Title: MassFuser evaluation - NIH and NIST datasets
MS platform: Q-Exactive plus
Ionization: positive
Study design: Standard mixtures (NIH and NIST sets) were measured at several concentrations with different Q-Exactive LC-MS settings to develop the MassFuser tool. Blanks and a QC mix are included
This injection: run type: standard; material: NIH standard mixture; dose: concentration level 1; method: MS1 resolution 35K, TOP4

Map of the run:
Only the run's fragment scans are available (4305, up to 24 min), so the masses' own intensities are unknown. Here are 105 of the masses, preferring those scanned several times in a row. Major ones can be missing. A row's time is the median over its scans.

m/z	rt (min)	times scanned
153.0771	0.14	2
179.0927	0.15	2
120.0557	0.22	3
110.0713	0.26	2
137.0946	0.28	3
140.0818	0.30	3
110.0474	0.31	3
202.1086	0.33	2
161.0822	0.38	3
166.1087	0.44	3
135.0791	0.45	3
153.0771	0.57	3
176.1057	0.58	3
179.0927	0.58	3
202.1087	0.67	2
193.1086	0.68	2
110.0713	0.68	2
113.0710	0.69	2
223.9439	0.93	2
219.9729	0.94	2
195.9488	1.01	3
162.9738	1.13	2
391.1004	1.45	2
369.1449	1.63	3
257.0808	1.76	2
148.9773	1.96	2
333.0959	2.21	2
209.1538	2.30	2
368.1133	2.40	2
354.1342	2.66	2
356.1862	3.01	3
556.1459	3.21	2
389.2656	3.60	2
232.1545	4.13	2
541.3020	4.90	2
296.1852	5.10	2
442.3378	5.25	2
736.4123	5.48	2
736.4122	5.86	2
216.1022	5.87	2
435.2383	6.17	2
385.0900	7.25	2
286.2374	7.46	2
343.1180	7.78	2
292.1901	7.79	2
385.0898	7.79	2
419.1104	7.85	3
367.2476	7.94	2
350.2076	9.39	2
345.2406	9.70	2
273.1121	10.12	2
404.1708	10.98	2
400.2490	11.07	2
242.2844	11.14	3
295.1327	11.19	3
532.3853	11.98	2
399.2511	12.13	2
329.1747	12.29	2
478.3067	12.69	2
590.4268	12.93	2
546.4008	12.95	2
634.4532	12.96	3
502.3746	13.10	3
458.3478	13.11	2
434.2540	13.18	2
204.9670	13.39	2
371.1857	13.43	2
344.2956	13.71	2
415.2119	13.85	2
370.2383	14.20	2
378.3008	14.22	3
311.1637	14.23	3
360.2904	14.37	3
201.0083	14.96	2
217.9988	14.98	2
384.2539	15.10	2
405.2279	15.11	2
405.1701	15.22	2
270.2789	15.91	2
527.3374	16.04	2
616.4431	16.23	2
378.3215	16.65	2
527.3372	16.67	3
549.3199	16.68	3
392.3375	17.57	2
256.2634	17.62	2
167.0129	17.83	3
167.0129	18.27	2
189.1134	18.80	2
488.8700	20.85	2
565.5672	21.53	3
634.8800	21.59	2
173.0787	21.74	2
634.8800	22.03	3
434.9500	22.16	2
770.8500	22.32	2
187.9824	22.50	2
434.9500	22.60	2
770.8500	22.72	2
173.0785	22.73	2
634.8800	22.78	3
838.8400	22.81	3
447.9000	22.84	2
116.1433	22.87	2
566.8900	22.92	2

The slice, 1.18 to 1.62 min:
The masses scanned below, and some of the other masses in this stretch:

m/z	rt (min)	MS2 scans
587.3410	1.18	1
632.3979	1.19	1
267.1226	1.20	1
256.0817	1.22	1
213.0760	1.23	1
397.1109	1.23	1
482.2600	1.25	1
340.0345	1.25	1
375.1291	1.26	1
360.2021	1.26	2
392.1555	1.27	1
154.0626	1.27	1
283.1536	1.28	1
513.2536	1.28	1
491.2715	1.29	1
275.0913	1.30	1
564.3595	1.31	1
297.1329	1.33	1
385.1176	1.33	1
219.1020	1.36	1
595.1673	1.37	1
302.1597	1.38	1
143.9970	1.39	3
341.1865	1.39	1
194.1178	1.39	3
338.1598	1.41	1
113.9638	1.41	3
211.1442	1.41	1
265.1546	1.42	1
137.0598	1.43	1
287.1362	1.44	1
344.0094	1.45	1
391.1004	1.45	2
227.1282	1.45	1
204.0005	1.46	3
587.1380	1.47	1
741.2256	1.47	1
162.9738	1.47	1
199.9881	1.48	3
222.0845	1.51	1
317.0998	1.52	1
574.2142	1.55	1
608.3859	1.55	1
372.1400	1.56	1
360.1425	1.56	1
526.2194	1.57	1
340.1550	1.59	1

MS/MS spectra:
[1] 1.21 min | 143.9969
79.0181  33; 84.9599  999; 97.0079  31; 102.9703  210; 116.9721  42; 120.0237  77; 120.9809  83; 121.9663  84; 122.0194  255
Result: Likely inorganic or metal-containing ion.

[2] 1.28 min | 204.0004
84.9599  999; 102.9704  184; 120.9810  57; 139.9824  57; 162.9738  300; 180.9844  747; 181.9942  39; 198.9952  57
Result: Likely inorganic or metal-containing ion.

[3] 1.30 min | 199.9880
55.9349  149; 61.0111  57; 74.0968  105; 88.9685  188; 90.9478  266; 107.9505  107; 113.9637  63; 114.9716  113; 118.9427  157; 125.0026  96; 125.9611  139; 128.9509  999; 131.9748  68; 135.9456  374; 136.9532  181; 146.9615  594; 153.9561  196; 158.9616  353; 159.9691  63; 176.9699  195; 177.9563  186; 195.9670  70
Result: Likely inorganic or metal-containing ion.

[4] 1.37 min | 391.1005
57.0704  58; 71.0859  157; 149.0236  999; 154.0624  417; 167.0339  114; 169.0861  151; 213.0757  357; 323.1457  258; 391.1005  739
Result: Ranked ion formulas (unconfirmed): C17H20NaO9+ 0.54; C12H24O12P+ 0.33; C14H24KO10+ 0.09. If right, neutral C17H20O9, [M+Na]+. Under C17H20NaO9+: assigned product ions: 213.0757 C10H13O5+, 169.0861 C9H13O3+, 167.0339 C8H7O4+, 149.0236 C8H5O3+, 71.0859 C5H11+, 57.0704 C4H9+. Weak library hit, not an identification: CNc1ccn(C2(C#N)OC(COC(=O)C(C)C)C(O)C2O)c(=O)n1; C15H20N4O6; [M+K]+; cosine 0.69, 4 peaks.

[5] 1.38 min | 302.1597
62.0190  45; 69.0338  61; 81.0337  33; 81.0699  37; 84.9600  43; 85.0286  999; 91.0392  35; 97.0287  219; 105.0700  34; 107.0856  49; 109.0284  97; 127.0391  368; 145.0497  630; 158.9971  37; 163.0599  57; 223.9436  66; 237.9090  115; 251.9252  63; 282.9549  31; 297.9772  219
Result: Likely Phenylethyl 2-Glucoside, OCC1OC(OCCc2ccccc2)C(O)C(O)C1O or a close isomer (C14H20O6, [M+NH4]+). Likely class: Organooxygen compounds.
Assigned peaks:
  m/z 69.0338 C4H5O+
  m/z 85.0286 C4H5O2+
  m/z 97.0287 C5H5O2+
  m/z 107.0856 C8H11+
  m/z 109.0284 C6H5O2+
  m/z 127.0391 C6H7O3+
  m/z 145.0497 C6H9O4+
  m/z 163.0599 C6H11O5+

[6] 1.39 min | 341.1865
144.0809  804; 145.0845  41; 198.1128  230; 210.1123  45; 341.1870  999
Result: [M+H]+ of C20H24N2O3; best candidate, uncertain: Yohimbic Acid, O=C(O)C1C(O)CCC2CN3CCc4c([nH]c5ccccc45)C3CC21.
Assigned peaks:
  m/z 144.0809 C10H10N+
  m/z 198.1128 C10H16NO3+
  m/z 210.1123 C11H16NO3+
  m/z 341.1870 C20H25N2O3+ precursor
Candidates for C20H24N2O3 [M+H]+, with the chance of each:
  Yohimbic Acid, O=C(O)C1C(O)CCC2CN3CCc4c([nH]c5ccccc45)C3CC21, p=0.52
  O=C(O)C1CCCC2CN3CCc4c([nH]c5ccccc45)C3C(O)C21, p=0.07
  CC1OCC(C(=O)O)C2CC3c4[nH]c5ccccc5c4CCN3CC12 (in silico), p=0.04
  other, p=0.37

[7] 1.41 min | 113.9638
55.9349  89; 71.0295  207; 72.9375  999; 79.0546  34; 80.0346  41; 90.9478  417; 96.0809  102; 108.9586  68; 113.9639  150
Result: Likely iron adduct ion: FeC2H4NO+.

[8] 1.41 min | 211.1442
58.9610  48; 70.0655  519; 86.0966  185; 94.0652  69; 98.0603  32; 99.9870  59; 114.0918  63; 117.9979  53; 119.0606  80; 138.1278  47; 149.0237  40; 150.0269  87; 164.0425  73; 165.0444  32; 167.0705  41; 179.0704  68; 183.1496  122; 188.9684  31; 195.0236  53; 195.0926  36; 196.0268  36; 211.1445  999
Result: [M+H]+ of C11H18N2O2; a weak lead is Cyclo(proline-leucine), CC(C)CC1NC(=O)C2CCCN2C1=O or something close to it. Likely class: Carboxylic acids and derivatives.
Assigned peaks:
  m/z 70.0655 C4H8N+
  m/z 86.0966 C5H12N+
  m/z 94.0652 C6H8N+
  m/z 98.0603 C5H8NO+
  m/z 114.0918 C6H12NO+ (C5H7NO lost)
  m/z 138.1278 C9H16N+ (C2H3NO2 lost)
  m/z 183.1496 C10H19N2O+ (CO lost)
  m/z 211.1445 C11H19N2O2+ precursor

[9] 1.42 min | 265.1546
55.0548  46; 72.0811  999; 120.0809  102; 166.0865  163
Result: Likely Valylphenylalanine, CC(C)C(N)C(=O)NC(Cc1ccccc1)C(=O)O or a close isomer (C14H20N2O3, [M+H]+). Likely class: Carboxylic acids and derivatives.
Assigned peaks:
  m/z 55.0548 C4H7+
  m/z 72.0811 C4H10N+
  m/z 120.0809 C8H10N+
  m/z 166.0865 C9H12NO2+ (C5H9NO lost)

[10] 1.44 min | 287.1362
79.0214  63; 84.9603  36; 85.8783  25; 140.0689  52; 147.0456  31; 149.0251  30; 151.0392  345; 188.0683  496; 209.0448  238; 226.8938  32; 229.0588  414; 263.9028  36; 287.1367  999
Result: Appears at about the same time as scan 9, and together they fit one molecule, C14H20N2O3, as [M+H]+ there and [M+Na]+ here. Likely Valylphenylalanine, CC(C)C(N)C(=O)NC(Cc1ccccc1)C(=O)O or a close isomer (C14H20N2O3, [M+Na]+). Another ion of the same compound would help confirm this.
Assigned peaks:
  m/z 140.0689 C5H11NNaO2+
  m/z 151.0392 C8H7O3+
  m/z 188.0683 C9H11NNaO2+ (C5H9NO lost)
  m/z 229.0588 C10H10N2NaO3+ (C4H10 lost)
  m/z 287.1367 C14H20N2NaO3+ precursor

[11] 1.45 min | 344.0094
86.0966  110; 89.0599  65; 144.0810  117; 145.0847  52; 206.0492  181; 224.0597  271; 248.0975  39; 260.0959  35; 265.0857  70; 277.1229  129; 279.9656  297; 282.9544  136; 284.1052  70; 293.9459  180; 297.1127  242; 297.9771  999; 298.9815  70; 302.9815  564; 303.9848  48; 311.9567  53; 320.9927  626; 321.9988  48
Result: Small ions: 89.0599 C4H9O2+, 86.0966 C5H12N+. No formula scored well. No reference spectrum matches.

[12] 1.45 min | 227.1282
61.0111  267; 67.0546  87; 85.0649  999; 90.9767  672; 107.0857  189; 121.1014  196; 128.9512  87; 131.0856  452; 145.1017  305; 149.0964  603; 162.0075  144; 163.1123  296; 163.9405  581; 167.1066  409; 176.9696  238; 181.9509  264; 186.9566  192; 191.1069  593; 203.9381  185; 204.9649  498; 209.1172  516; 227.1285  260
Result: Likely formula C12H18O4 ([M+H]+, ion C12H19O4+).
Assigned peaks:
  m/z 67.0546 C5H7+
  m/z 85.0649 C5H9O+
  m/z 107.0857 C8H11+
  m/z 121.1014 C9H13+
  m/z 131.0856 C10H11+
  m/z 145.1017 C11H13+
  m/z 149.0964 C10H13O+ (C2H6O3 lost)
  m/z 163.1123 C11H15O+ (CH2O2 + H2O lost)
  m/z 167.1066 C10H15O2+ (C2H4O2 lost)
  m/z 191.1069 C12H15O2+ (2 H2O lost)
  m/z 209.1172 C12H17O3+ (H2O lost)
  m/z 227.1285 C12H19O4+ precursor
Candidates for C12H18O4 [M+H]+, with the chance of each:
  12-hydroxyjasmonic acid, O=C(O)CC1CCC(=O)C1CC=CCCO, p=0.14
  5-[2-(5-acetyloxolan-2-yl)ethyl]oxolan-2-one, CC(=O)C1CCC(CCC2CCC(=O)O2)O1, p=0.03
  other, p=0.83

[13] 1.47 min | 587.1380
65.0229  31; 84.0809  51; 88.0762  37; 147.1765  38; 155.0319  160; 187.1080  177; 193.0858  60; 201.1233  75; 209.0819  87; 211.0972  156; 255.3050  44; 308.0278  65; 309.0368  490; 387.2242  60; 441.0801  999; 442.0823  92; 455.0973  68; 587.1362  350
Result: [M+Na]+ of C26H28O14; a weak lead is CC1OC(Oc2c(-c3ccc(O)cc3)oc3cc(OC4OC(CO)C(O)C4O)cc(O)c3c2=O)C(O)C(O)C1O or something close to it.
Assigned peaks:
  m/z 155.0319 C5H8NaO4+
  m/z 193.0858 C11H13O3+
  m/z 209.0819 C11H13O4+
  m/z 211.0972 C11H15O4+
  m/z 309.0368 C15H10NaO6+
  m/z 441.0801 C20H18NaO10+
  m/z 455.0973 C23H19O10+
  m/z 587.1362 C26H28NaO14+ precursor
Candidates for C26H28O14 [M+Na]+, with the chance of each:
  CC1OC(Oc2c(-c3ccc(O)cc3)oc3cc(OC4OC(CO)C(O)C4O)cc(O)c3c2=O)C(O)C(O)C1O, p=0.18
  Kaenpferol 3-xyloside 7-rhamnoside, CC1OC(Oc2cc(O)c3c(=O)c(OC4OCC(O)C(O)C4O)c(-c4ccc(O)cc4)oc3c2)C(O)C(O)C1O, p=0.11
  Kaempferol 3-arabinofuranoside-7-rhamnoside, CC1OC(Oc2cc(O)c3c(=O)c(OC4OC(CO)C(O)C4O)c(-c4ccc(O)cc4)oc3c2)C(O)C(O)C1O, p=0.07
  other, p=0.64

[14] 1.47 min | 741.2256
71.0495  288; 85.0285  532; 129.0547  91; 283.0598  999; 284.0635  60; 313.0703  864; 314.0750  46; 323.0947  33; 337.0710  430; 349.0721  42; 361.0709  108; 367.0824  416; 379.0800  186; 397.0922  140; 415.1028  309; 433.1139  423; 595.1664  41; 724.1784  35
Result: [M+H]+ of C33H40O19; a weak lead is 7-O-[alpha-rhamnosyl-(1->2)-glucosyl]isovitexin, CC1OC(OC2C(Oc3cc4oc(-c5ccc(O)cc5)cc(=O)c4c(O)c3C3OC(CO)C(O)C(O)C3O)OC(CO)C(O)C2O)C(O)C(O)C1O or something close to it. Likely class: Flavonoids.
Assigned peaks:
  m/z 71.0495 C4H7O+
  m/z 85.0285 C4H5O2+
  m/z 129.0547 C6H9O3+
  m/z 283.0598 C16H11O5+
  m/z 313.0703 C17H13O6+
  m/z 337.0710 C19H13O6+
  m/z 349.0721 C20H13O6+
  m/z 361.0709 C21H13O6+
  m/z 367.0824 C20H15O7+
  m/z 397.0922 C21H17O8+
  m/z 415.1028 C21H19O9+
  m/z 433.1139 C21H21O10+
  m/z 595.1664 C27H31O15+
Candidates for C33H40O19 [M+H]+, with the chance of each:
  7-O-[alpha-rhamnosyl-(1->2)-glucosyl]isovitexin, CC1OC(OC2C(Oc3cc4oc(-c5ccc(O)cc5)cc(=O)c4c(O)c3C3OC(CO)C(O)C(O)C3O)OC(CO)C(O)C2O)C(O)C(O)C1O, p=0.21
  CC1OC(OCC2OC(Oc3cc4oc(-c5ccc(O)cc5)cc(=O)c4c(O)c3C3OC(CO)C(O)C(O)C3O)C(O)C(O)C2O)C(O)C(O)C1O, p=0.04
  other, p=0.75

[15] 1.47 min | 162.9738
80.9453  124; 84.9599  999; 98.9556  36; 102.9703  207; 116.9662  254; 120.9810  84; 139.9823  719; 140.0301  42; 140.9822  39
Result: Likely inorganic or metal-containing ion.

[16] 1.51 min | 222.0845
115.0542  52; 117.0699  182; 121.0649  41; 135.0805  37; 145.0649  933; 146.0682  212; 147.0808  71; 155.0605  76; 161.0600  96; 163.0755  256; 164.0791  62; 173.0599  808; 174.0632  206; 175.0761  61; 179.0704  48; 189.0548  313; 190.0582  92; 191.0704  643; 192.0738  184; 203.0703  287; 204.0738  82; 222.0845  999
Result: The ion is C12H13O4+. The selected precursor is its M+1 isotope peak.

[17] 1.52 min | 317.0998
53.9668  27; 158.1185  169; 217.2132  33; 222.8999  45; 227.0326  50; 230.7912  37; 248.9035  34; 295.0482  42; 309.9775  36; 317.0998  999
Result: Best ion formula, uncertain: C15H18NaO6+. Another ion of the same compound would help confirm this.

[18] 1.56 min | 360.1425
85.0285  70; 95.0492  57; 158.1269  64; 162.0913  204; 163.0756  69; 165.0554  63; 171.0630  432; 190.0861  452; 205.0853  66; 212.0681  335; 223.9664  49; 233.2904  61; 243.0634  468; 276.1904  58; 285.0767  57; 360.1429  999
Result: Best ion formula, uncertain: C17H23NNaO6+. Another ion of the same compound would help confirm this.
Assigned peaks:
  m/z 85.0285 C4H5O2+
  m/z 95.0492 C6H7O+
  m/z 162.0913 C10H12NO+
  m/z 163.0756 C10H11O2+
  m/z 165.0554 C9H9O3+
  m/z 171.0630 C6H12NaO4+
  m/z 190.0861 C11H12NO2+
  m/z 205.0853 C12H13O3+
  m/z 212.0681 C11H11NNaO2+
  m/z 243.0634 C12H12NaO4+
  m/z 360.1429 C17H23NNaO6+ precursor

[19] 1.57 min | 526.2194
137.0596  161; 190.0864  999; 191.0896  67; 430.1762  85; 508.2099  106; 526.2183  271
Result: Mass differences fit H2O to 508.2099. Ranked ion formulas (unconfirmed): C27H32N3O8+ 0.21. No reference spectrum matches.

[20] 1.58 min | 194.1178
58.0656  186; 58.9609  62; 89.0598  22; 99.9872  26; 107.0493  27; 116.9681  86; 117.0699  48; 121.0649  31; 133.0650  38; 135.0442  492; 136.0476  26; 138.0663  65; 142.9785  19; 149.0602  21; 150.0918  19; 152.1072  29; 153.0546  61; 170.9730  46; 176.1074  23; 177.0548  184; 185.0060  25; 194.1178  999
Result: Likely formula C11H15NO2 ([M+H]+, ion C11H16NO2+).
Assigned peaks:
  m/z 58.0656 C3H8N+
  m/z 107.0493 C7H7O+ (C4H9NO lost)
  m/z 117.0699 C9H9+ (C2H7NO2 lost)
  m/z 121.0649 C8H9O+ (C3H7NO lost)
  m/z 133.0650 C9H9O+ (C2H7NO lost)
  m/z 135.0442 C8H7O2+ (C3H9N lost)
  m/z 149.0602 C9H9O2+ (C2H7N lost)
  m/z 152.1072 C9H14NO+ (C2H2O lost)
  m/z 176.1074 C11H14NO+ (H2O lost)
  m/z 194.1178 C11H16NO2+ precursor

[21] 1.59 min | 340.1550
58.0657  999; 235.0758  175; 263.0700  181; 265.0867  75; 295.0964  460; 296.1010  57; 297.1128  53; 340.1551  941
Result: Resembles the [M]+ spectrum of N-Methylcorydine (COc1cc2c3c(c1O)-c1c(ccc(OC)c1OC)CC3[N+](C)(C)CC2, m/z 356.1856); the precursor differs by -CH4. That gives C20H22NO4+. The link is tentative.
Assigned peaks:
  m/z 58.0657 C3H8N+
  m/z 235.0758 C16H11O2+
  m/z 263.0700 C17H11O3+
  m/z 265.0867 C17H13O3+ (C3H9NO lost)
  m/z 295.0964 C18H15O4+ (C2H7N lost)
  m/z 297.1128 C18H17O4+ (C2H5N lost)
  m/z 340.1551 C20H22NO4+ precursor

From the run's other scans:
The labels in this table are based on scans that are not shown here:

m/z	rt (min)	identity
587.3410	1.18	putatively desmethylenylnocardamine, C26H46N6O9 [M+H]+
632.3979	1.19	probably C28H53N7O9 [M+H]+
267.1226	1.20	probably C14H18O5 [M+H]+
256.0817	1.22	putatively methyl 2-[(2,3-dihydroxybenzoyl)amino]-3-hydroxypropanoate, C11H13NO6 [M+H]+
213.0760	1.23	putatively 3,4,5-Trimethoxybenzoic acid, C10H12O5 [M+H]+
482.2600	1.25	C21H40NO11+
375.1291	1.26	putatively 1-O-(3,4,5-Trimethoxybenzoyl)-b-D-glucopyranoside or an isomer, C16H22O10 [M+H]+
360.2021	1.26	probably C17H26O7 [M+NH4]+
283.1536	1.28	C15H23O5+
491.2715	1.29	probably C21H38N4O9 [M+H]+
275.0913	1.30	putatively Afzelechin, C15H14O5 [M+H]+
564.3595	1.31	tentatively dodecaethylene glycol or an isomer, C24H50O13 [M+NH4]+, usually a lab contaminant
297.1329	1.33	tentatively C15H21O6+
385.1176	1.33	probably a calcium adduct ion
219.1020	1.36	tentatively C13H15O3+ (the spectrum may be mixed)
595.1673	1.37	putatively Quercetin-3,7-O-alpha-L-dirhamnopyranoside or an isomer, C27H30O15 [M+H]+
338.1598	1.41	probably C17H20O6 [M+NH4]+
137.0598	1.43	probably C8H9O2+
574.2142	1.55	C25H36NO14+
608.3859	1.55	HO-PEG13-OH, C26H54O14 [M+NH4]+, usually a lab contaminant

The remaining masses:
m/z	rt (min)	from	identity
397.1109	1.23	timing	probably [M+Na]+ of the molecule that gives 375.1291 (C16H22O10)
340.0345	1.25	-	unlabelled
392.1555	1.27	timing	probably [M+NH4]+ of the molecule that gives 375.1291 (C16H22O10)
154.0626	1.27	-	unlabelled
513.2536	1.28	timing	probably [M+Na]+ of the molecule that gives 491.2715 (C21H38N4O9)
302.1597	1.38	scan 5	likely Phenylethyl 2-Glucoside or an isomer, C14H20O6 [M+NH4]+
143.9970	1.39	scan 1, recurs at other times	probably an inorganic or metal-containing ion (perhaps background, or a peak's tail)
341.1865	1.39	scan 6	tentatively Yohimbic Acid, C20H24N2O3 [M+H]+
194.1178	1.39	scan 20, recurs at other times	probably C11H15NO2 [M+H]+ (perhaps background, or a peak's tail)
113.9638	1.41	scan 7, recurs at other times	probably an iron adduct ion (perhaps background, or a peak's tail)
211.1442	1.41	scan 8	tentatively Cyclo(proline-leucine) or an isomer, C11H18N2O2 [M+H]+
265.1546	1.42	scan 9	likely Valylphenylalanine or an isomer, C14H20N2O3 [M+H]+
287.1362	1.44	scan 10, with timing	probably [M+Na]+ of the molecule that gives 265.1546 (likely Valylphenylalanine or an isomer)
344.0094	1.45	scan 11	unlabelled
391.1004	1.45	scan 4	unlabelled
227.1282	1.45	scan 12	probably C12H18O4 [M+H]+
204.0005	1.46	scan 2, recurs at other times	probably an inorganic or metal-containing ion (perhaps background, or a peak's tail)
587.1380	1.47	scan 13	tentatively CC1OC(Oc2c(-c3ccc(O)cc3)oc3cc(OC4OC(CO)C(O)C4O)cc(O)c3c2=O)C(O)C(O)C1O or an isomer, C26H28O14 [M+Na]+
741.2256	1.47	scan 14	tentatively 7-O-[alpha-rhamnosyl-(1->2)-glucosyl]isovitexin or an isomer, C33H40O19 [M+H]+
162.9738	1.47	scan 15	probably an inorganic or metal-containing ion
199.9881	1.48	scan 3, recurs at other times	probably an inorganic or metal-containing ion (perhaps background, or a peak's tail)
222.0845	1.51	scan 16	perhaps an isotope peak of C12H13O4+
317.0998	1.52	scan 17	tentatively C15H18NaO6+
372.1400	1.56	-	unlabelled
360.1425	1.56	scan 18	tentatively C17H23NNaO6+
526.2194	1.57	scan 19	unlabelled
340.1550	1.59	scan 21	C20H22NO4+

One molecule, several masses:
- At 1.26 min, 3 masses probably come from one molecule, putatively 1-O-(3,4,5-Trimethoxybenzoyl)-b-D-glucopyranoside or an isomer (C16H22O10): 375.1291 [M+H]+, 397.1109 [M+Na]+ and 392.1555 [M+NH4]+.
- At 1.29 min, 2 masses probably come from one molecule, C21H38N4O9: 491.2715 [M+H]+ and 513.2536 [M+Na]+.
- At 1.42 min, 2 masses probably come from one molecule, likely Valylphenylalanine or an isomer (C14H20N2O3): 265.1546 [M+H]+ and 287.1362 [M+Na]+.